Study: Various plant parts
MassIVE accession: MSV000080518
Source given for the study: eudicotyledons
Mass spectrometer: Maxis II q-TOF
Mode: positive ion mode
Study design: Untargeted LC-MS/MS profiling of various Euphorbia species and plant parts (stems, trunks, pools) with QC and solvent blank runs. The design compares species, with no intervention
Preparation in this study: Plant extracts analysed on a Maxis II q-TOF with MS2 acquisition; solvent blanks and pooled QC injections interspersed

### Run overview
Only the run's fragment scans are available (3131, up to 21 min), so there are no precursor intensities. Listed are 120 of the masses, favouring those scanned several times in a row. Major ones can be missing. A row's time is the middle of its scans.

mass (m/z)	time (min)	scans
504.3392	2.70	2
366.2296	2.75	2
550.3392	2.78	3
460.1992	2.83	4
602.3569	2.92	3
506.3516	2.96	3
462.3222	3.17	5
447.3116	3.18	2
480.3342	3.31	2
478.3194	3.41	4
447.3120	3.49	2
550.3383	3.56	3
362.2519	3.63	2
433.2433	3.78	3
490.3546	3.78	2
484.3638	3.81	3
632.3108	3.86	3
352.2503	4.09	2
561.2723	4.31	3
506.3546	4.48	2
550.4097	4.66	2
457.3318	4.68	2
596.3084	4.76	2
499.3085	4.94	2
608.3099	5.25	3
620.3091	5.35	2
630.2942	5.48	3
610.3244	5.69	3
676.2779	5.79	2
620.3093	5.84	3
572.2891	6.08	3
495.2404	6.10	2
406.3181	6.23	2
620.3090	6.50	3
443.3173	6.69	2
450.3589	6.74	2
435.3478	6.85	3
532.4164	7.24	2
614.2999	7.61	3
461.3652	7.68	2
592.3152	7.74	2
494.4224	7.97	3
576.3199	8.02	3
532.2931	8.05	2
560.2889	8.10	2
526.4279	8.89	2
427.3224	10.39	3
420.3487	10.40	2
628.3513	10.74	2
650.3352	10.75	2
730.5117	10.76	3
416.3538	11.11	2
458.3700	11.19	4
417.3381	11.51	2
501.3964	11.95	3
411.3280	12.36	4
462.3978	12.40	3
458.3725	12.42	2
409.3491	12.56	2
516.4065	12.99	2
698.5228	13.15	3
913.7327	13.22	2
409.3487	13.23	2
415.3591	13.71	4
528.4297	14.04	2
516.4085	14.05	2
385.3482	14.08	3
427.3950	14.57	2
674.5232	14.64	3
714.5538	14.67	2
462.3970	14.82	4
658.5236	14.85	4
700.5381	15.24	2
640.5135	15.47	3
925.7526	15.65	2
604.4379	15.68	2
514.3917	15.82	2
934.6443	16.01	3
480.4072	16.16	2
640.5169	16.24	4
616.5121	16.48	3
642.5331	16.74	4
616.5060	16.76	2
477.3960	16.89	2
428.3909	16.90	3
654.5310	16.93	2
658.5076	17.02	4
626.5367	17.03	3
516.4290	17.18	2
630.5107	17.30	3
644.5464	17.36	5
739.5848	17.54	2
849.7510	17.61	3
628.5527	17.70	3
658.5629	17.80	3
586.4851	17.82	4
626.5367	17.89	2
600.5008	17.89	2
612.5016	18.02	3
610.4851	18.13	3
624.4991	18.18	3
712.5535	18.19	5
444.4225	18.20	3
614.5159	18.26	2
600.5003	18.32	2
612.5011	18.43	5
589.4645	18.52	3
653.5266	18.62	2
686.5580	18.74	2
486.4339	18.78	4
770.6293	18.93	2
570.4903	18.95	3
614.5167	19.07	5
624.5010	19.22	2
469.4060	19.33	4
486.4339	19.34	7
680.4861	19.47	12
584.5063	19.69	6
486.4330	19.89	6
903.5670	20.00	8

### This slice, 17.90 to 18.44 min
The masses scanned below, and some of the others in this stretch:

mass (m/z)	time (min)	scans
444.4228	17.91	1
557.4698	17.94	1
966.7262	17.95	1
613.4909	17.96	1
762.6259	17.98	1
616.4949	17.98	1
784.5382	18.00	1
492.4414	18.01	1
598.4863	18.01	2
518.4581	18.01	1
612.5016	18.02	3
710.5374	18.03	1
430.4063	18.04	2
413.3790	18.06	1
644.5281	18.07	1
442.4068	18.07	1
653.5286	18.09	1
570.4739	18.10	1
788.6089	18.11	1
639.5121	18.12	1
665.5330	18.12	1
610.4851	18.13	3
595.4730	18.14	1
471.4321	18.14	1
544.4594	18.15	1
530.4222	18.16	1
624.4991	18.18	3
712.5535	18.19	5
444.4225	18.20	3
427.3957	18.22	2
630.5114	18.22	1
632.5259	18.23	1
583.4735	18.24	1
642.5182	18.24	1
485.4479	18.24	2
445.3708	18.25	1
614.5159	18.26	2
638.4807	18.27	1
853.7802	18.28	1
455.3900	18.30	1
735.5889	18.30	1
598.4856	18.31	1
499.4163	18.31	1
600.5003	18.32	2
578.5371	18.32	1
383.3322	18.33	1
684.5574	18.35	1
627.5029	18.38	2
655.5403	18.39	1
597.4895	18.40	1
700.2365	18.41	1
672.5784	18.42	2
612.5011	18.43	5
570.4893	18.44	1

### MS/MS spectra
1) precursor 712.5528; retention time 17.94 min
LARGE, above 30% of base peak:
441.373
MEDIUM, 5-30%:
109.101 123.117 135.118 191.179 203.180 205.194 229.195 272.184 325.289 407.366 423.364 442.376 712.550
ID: [M+NH4]+ of C44H70O6; a weak lead is C=C(C)C1CCC2(CCC(=O)OC3CCCC3)CCC3(C)C(CCC4C5(C)CCC(OC(=O)CC(C)(C)CC(=O)O)C(C)(C)C5CCC43C)C12 or something close to it. (p = 0.51).
Peak assignments:
  712.550: precursor
  441.373: C30H49O2+
  423.364: C30H47O+
  407.366: C30H47+
  325.289: C24H37+
  272.184: C14H26NO4+
  229.195: C17H25+
  205.194: C15H25+
  109.101: C8H13+

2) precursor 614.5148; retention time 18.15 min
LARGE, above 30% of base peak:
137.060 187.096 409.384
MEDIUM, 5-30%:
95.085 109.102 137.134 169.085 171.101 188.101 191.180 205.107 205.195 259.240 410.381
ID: Best ion formula, uncertain: C39H68NO4+. (p = 0.72).
Ranked candidates for C39H64O4 [M+NH4]+:
  CC1(C)CCC2(C)CCC3(C)C(=CCC4C5(C)CCC(OC(=O)CCCCCCCC(=O)O)C(C)(C)C5CCC43C)C2C1, p=0.13
  C=C(C)C1CCC2(CCC)CCC3(C)C(CCC4C5(C)CCC(OC(=O)CC(C)(C)CC(=O)O)C(C)(C)C5CCC43C)C12, p=0.08
  C=C(C)C1CCC2(CCCC)CCC3(C)C(CCC4C5(C)CCC(OC(=O)CC(C)(C)C(=O)O)C(C)(C)C5CCC43C)C12, p=0.03
  something else, p=0.76
Peak assignments:
  409.384: C30H49+
  259.240: C19H31+
  205.195: C15H25+
  187.096: C9H15O4+
  171.101: C9H15O3+
  169.085: C9H13O3+
  137.060: C8H9O2+
  109.102: C8H13+
  95.085: C7H11+

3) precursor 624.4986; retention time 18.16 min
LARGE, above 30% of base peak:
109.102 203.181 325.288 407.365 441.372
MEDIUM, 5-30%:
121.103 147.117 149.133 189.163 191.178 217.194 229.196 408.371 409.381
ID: Ion C40H66NO4+, likely [M+NH4]+ of C40H62O4; structure open. (p = 0.85).
Peak assignments:
  441.372: C30H49O2+
  409.381: C30H49+
  407.365: C30H47+
  325.288: C24H37+
  229.196: C17H25+
  217.194: C16H25+
  147.117: C11H15+

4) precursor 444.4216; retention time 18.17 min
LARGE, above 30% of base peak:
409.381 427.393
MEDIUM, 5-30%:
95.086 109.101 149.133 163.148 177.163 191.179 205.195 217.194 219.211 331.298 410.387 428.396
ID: Composition C30H54NO+; not identified further. (p = 1.00).
Peak assignments:
  427.393: C30H51O+
  409.381: C30H49+
  331.298: C23H39O+
  219.211: C16H27+
  217.194: C16H25+
  205.195: C15H25+
  177.163: C13H21+
  109.101: C8H13+
  95.086: C7H11+

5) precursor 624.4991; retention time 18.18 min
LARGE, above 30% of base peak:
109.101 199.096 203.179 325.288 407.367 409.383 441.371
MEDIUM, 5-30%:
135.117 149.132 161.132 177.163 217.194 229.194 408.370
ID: Ion C40H66NO4+, likely [M+NH4]+ of C40H62O4; structure open. (p = 0.85).
Peak assignments:
  441.371: C30H49O2+
  409.383: C30H49+
  407.367: C30H47+
  325.288: C24H37+
  229.194: C17H25+
  217.194: C16H25+
  199.096: C10H15O4+
  177.163: C13H21+
  109.101: C8H13+

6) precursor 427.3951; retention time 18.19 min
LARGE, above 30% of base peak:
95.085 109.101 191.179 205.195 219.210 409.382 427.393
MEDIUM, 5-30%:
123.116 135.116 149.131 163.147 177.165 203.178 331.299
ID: Composition C30H51O+; not identified further. (p = 1.00).
Peak assignments:
  427.393: precursor
  409.382: C30H49+
  331.299: C23H39O+
  219.210: C16H27+
  205.195: C15H25+
  177.165: C13H21+
  109.101: C8H13+
  95.085: C7H11+

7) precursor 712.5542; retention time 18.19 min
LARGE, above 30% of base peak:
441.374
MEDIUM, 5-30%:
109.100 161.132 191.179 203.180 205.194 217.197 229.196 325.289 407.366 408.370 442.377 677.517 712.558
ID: [M+NH4]+ of C44H70O6; a weak lead is C=C(C)C1CCC2(CCC(=O)OC3CCCC3)CCC3(C)C(CCC4C5(C)CCC(OC(=O)CC(C)(C)CC(=O)O)C(C)(C)C5CCC43C)C12 or something close to it. (p = 0.51).
Peak assignments:
  712.558: precursor
  677.517: C44H69O5+
  441.374: C30H49O2+
  407.366: C30H47+
  325.289: C24H37+
  229.196: C17H25+
  205.194: C15H25+

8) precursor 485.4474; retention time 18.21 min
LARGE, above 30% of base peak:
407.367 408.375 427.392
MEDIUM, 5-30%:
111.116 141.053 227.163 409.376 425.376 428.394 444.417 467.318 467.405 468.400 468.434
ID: Best ion formula, uncertain: C32H57N2O+. This ion alone may not settle the call.

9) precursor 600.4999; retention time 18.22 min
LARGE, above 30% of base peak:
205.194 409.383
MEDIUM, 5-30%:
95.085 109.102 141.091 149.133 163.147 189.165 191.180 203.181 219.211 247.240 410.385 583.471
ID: Ion C38H66NO4+, likely [M+NH4]+ of C38H62O4; structure open. (p = 0.95).
Peak assignments:
  583.471: C38H63O4+
  409.383: C30H49+
  219.211: C16H27+
  205.194: C15H25+
  141.091: C8H13O2+
  109.102: C8H13+
  95.085: C7H11+

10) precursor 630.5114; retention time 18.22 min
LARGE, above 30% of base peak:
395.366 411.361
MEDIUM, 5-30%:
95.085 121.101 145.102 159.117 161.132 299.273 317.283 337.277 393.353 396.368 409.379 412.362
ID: Best ion formula, uncertain: C39H68NO5+. (p = 0.72).
Peak assignments:
  411.361: C29H47O+
  395.366: C29H47+
  393.353: C29H45+
  317.283: C22H37O+
  299.273: C22H35+
  159.117: C12H15+
  95.085: C7H11+

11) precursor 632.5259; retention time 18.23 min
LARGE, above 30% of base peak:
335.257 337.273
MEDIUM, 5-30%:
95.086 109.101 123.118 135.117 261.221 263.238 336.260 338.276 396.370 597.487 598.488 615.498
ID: diacylglycerol; DG 18:2_18:3; C39H66O5; [M+NH4]+.
Peak assignments:
  615.498: C39H67O5+
  597.487: C39H65O4+
  337.273: C21H37O3+
  335.257: C21H35O3+
  263.238: C18H31O+
  261.221: C18H29O+
  109.101: C8H13+
  95.086: C7H11+

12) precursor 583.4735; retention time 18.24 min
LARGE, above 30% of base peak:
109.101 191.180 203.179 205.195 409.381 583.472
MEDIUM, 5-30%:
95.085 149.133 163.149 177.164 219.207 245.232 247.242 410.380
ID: Appears at about the same time as scan 9, and the two masses fit one molecule, C38H62O4, as [M+NH4]+ there and [M+H]+ here. The ion is then C38H63O4+.
Peak assignments:
  583.472: precursor
  409.381: C30H49+
  247.242: C18H31+
  205.195: C15H25+
  177.164: C13H21+
  109.101: C8H13+
  95.085: C7H11+

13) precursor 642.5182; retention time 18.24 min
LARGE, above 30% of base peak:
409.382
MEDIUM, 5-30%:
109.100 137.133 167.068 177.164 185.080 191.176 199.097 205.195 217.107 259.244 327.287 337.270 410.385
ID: Low-mass fragments fit 137.133 C10H17+.

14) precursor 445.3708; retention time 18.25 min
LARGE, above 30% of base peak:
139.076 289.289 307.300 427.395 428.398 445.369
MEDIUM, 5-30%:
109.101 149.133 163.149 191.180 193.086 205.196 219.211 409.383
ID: Best ion formula, uncertain: C29H49O3+. A better scan would help confirm this. (p = 0.88).
Peak assignments:
  445.369: precursor
  307.300: C21H39O+
  289.289: C21H37+
  219.211: C16H27+
  205.196: C15H25+
  193.086: C11H13O3+
  139.076: C8H11O2+
  109.101: C8H13+

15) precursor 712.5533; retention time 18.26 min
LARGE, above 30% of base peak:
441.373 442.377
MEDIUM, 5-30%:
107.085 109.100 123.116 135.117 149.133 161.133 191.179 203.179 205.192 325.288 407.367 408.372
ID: [M+NH4]+ of C44H70O6; a weak lead is C=C(C)C1CCC2(CCC(=O)OC3CCCC3)CCC3(C)C(CCC4C5(C)CCC(OC(=O)CC(C)(C)CC(=O)O)C(C)(C)C5CCC43C)C12 or something close to it. (p = 0.51).
Peak assignments:
  441.373: C30H49O2+
  407.367: C30H47+
  325.288: C24H37+
  109.100: C8H13+
  107.085: C8H11+

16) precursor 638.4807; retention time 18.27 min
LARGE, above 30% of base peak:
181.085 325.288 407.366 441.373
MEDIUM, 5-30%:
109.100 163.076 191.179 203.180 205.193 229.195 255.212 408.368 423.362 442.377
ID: Ion C40H64NO5+, likely [M+NH4]+ of C40H60O5; structure open. (p = 0.94). Class: Prenol lipids.
Peak assignments:
  441.373: C30H49O2+
  423.362: C30H47O+
  407.366: C30H47+
  325.288: C24H37+
  255.212: C19H27+
  229.195: C17H25+
  181.085: C10H13O3+
  109.100: C8H13+

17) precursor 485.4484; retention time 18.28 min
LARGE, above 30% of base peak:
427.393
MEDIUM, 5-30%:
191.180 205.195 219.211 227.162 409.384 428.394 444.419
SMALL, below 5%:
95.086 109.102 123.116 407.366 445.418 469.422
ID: Best ion formula, uncertain: C32H57N2O+. (p = 0.53).
Peak assignments:
  444.419: C30H54NO+
  427.393: C30H51O+
  409.384: C30H49+
  219.211: C16H27+
  205.195: C15H25+
  95.086: C7H11+

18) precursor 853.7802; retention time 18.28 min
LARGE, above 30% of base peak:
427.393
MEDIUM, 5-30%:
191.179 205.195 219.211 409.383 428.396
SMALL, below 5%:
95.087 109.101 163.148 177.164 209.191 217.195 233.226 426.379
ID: Composition C60H101O2+; not identified further. (p = 0.93).
Peak assignments:
  427.393: C30H51O+
  409.383: C30H49+
  233.226: C17H29+
  219.211: C16H27+
  205.195: C15H25+
  109.101: C8H13+

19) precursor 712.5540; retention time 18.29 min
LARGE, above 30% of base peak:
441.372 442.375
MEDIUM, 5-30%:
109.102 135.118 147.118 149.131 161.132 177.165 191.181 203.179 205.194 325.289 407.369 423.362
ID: [M+NH4]+ of C44H70O6; a weak lead is C=C(C)C1CCC2(CCC(=O)OC3CCCC3)CCC3(C)C(CCC4C5(C)CCC(OC(=O)CC(C)(C)CC(=O)O)C(C)(C)C5CCC43C)C12 or something close to it. (p = 0.51).
Peak assignments:
  441.372: C30H49O2+
  423.362: C30H47O+
  407.369: C30H47+
  325.289: C24H37+
  205.194: C15H25+
  109.102: C8H13+

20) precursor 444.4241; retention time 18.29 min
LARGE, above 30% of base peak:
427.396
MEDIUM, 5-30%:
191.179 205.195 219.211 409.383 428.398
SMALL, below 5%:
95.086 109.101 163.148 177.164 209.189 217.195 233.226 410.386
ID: Best ion formula, uncertain: C30H54NO+. A better scan would help confirm this.

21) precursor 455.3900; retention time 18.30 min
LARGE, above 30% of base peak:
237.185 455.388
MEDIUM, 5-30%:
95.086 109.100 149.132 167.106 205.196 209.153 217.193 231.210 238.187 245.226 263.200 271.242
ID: Composition C31H51O2+; not identified further. (p = 1.00).
Peak assignments:
  455.388: precursor
  271.242: C20H31+
  263.200: C17H27O2+
  245.226: C18H29+
  237.185: C15H25O2+
  231.210: C17H27+
  209.153: C13H21O2+
  205.196: C15H25+
  167.106: C10H15O2+
  109.100: C8H13+
  95.086: C7H11+

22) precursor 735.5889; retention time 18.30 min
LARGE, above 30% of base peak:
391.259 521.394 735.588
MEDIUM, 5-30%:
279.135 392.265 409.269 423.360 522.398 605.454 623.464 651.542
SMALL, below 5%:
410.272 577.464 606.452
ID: Best ion formula, uncertain: C43H79N2O7+. (p = 0.70).
Peak assignments:
  735.588: precursor
  623.464: C35H63N2O7+
  605.454: C35H61N2O6+
  521.394: C30H53N2O5+
  423.360: C25H47N2O3+
  409.269: C22H37N2O5+
  391.259: C22H35N2O4+
  279.135: C14H19N2O4+

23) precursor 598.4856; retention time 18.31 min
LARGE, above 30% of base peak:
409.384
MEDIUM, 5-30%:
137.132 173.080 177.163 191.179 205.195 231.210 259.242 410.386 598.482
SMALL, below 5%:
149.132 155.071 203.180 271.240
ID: Ion C38H64NO4+, likely [M+NH4]+ of C38H60O4; structure open. (p = 0.89).
Peak assignments:
  598.482: precursor
  409.384: C30H49+
  271.240: C20H31+
  259.242: C19H31+
  231.210: C17H27+
  205.195: C15H25+
  177.163: C13H21+
  173.080: C8H13O4+
  137.132: C10H17+

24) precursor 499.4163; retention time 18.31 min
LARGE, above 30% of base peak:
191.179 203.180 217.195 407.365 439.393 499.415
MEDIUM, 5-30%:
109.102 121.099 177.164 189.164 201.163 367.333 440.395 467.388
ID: Ion C33H55O3+, likely [M+H]+ of C33H54O3; structure open. (p = 0.91). Class: Prenol lipids.
Ranked candidates for C33H54O3 [M+H]+:
  COC1C=C(C)C(C)C2C3CCC4C5(C)CCC(OC(C)=O)C(C)(C)C5CCC4(C)C3(C)CCC12C, p=0.07
  COCC12CCC(C(C)C)=C1C1CCC3C4(C)CCC(OC(C)=O)C(C)(C)C4CCC3(C)C1(C)CC2, p=0.05
  something else, p=0.88
Peak assignments:
  499.415: precursor
  467.388: C32H51O2+
  439.393: C31H51O+
  407.365: C30H47+
  217.195: C16H25+
  201.163: C15H21+
  177.164: C13H21+
  109.102: C8H13+

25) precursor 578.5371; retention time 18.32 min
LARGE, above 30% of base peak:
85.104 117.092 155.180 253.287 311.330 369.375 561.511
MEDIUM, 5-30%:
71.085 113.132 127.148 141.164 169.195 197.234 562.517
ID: Ion C33H72NO6+, likely [M+NH4]+ of C33H68O6; structure open. (p = 0.91).
Ranked candidates for C33H68O6 [M+NH4]+:
  CCCCCCCCCCCCCCCCCCOCC(C)OCC(C)OCC(C)OCC(C)OCC(C)O, p=0.10
  something else, p=0.90
Peak assignments:
  561.511: C33H69O6+
  311.330: C21H43O+
  169.195: C12H25+
  155.180: C11H23+
  141.164: C10H21+
  127.148: C9H19+
  117.092: C6H13O2+
  113.132: C8H17+
  71.085: C5H11+

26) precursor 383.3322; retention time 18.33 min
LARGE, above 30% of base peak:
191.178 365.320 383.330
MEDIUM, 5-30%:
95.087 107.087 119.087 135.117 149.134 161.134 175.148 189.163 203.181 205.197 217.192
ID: Composition C27H43O+; not identified further. A better scan would help confirm this.

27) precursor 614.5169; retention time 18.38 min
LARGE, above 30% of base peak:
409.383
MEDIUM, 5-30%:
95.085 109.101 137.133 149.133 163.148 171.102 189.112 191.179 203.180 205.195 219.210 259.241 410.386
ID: Ion C39H68NO4+, likely [M+NH4]+ of C39H64O4; structure open. (p = 0.98). Class: Prenol lipids.
Peak assignments:
  409.383: C30H49+
  259.241: C19H31+
  219.210: C16H27+
  205.195: C15H25+
  189.112: C9H17O4+
  171.102: C9H15O3+
  137.133: C10H17+
  109.101: C8H13+
  95.085: C7H11+

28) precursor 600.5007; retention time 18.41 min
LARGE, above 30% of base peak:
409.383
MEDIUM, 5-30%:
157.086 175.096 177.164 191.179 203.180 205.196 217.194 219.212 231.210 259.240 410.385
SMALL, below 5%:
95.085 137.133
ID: Ion C38H66NO4+, likely [M+NH4]+ of C38H62O4; structure open. (p = 0.98).
Peak assignments:
  409.383: C30H49+
  231.210: C17H27+
  219.212: C16H27+
  217.194: C16H25+
  205.196: C15H25+
  177.164: C13H21+
  175.096: C8H15O4+
  157.086: C8H13O3+
  137.133: C10H17+
  95.085: C7H11+

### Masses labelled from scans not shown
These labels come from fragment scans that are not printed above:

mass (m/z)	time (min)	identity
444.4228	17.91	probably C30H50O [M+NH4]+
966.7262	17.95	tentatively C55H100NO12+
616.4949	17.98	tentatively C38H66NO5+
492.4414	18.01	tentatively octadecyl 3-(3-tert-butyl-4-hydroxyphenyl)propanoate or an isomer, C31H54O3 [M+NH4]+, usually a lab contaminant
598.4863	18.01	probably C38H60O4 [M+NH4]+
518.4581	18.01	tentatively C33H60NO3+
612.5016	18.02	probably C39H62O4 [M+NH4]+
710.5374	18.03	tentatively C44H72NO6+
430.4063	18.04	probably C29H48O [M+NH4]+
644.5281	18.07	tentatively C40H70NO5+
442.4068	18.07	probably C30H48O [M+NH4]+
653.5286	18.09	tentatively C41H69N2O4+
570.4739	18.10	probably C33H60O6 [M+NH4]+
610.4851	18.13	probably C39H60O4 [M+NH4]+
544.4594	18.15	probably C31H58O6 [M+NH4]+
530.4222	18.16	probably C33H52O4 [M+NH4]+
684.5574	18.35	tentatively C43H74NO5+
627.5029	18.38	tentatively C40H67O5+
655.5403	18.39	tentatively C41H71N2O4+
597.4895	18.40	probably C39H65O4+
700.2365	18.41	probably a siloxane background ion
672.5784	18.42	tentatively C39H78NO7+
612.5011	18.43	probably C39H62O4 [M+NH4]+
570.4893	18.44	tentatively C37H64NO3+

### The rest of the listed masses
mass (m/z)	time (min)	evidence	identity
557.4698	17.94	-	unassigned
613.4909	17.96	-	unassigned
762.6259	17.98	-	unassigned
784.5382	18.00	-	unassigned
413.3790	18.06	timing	probably [M+H]+ of the molecule that gives 430.4063 (C29H48O)
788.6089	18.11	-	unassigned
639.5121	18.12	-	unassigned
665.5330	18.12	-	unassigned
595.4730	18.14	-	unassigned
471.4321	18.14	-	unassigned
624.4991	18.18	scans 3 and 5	probably C40H62O4 [M+NH4]+
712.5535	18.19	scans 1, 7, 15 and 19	tentatively C=C(C)C1CCC2(CCC(=O)OC3CCCC3)CCC3(C)C(CCC4C5(C)CCC(OC(=O)CC(C)(C)CC(=O)O)C(C)(C)C5CCC43C)C12 or an isomer, C44H70O6 [M+NH4]+
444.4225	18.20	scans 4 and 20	C30H54NO+
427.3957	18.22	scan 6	C30H51O+
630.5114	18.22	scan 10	tentatively C39H68NO5+
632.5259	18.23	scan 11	DG 18:2_18:3, C39H66O5 [M+NH4]+
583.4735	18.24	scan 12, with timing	probably [M+H]+ of the molecule that gives 600.5003 (C38H62O4)
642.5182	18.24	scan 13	unassigned
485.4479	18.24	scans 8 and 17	tentatively C32H57N2O+
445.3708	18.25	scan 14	tentatively C29H49O3+
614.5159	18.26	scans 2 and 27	probably C39H64O4 [M+NH4]+
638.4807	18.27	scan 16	probably C40H60O5 [M+NH4]+
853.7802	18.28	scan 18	C60H101O2+
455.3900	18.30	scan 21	C31H51O2+
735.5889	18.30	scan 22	tentatively C43H79N2O7+
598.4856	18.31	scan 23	probably C38H60O4 [M+NH4]+
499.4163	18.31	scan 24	probably C33H54O3 [M+H]+
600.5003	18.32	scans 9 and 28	probably C38H62O4 [M+NH4]+
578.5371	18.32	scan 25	probably C33H68O6 [M+NH4]+
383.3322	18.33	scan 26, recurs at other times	probably C27H43O+ (perhaps background, or a peak's tail)

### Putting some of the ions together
- At 18.04 min, 2 masses probably come from one molecule, C29H48O: 430.4063 [M+NH4]+ and 413.3790 [M+H]+.
- At 18.32 min, 2 masses probably come from one molecule, C38H62O4: 600.5003 [M+NH4]+ and 583.4735 [M+H]+.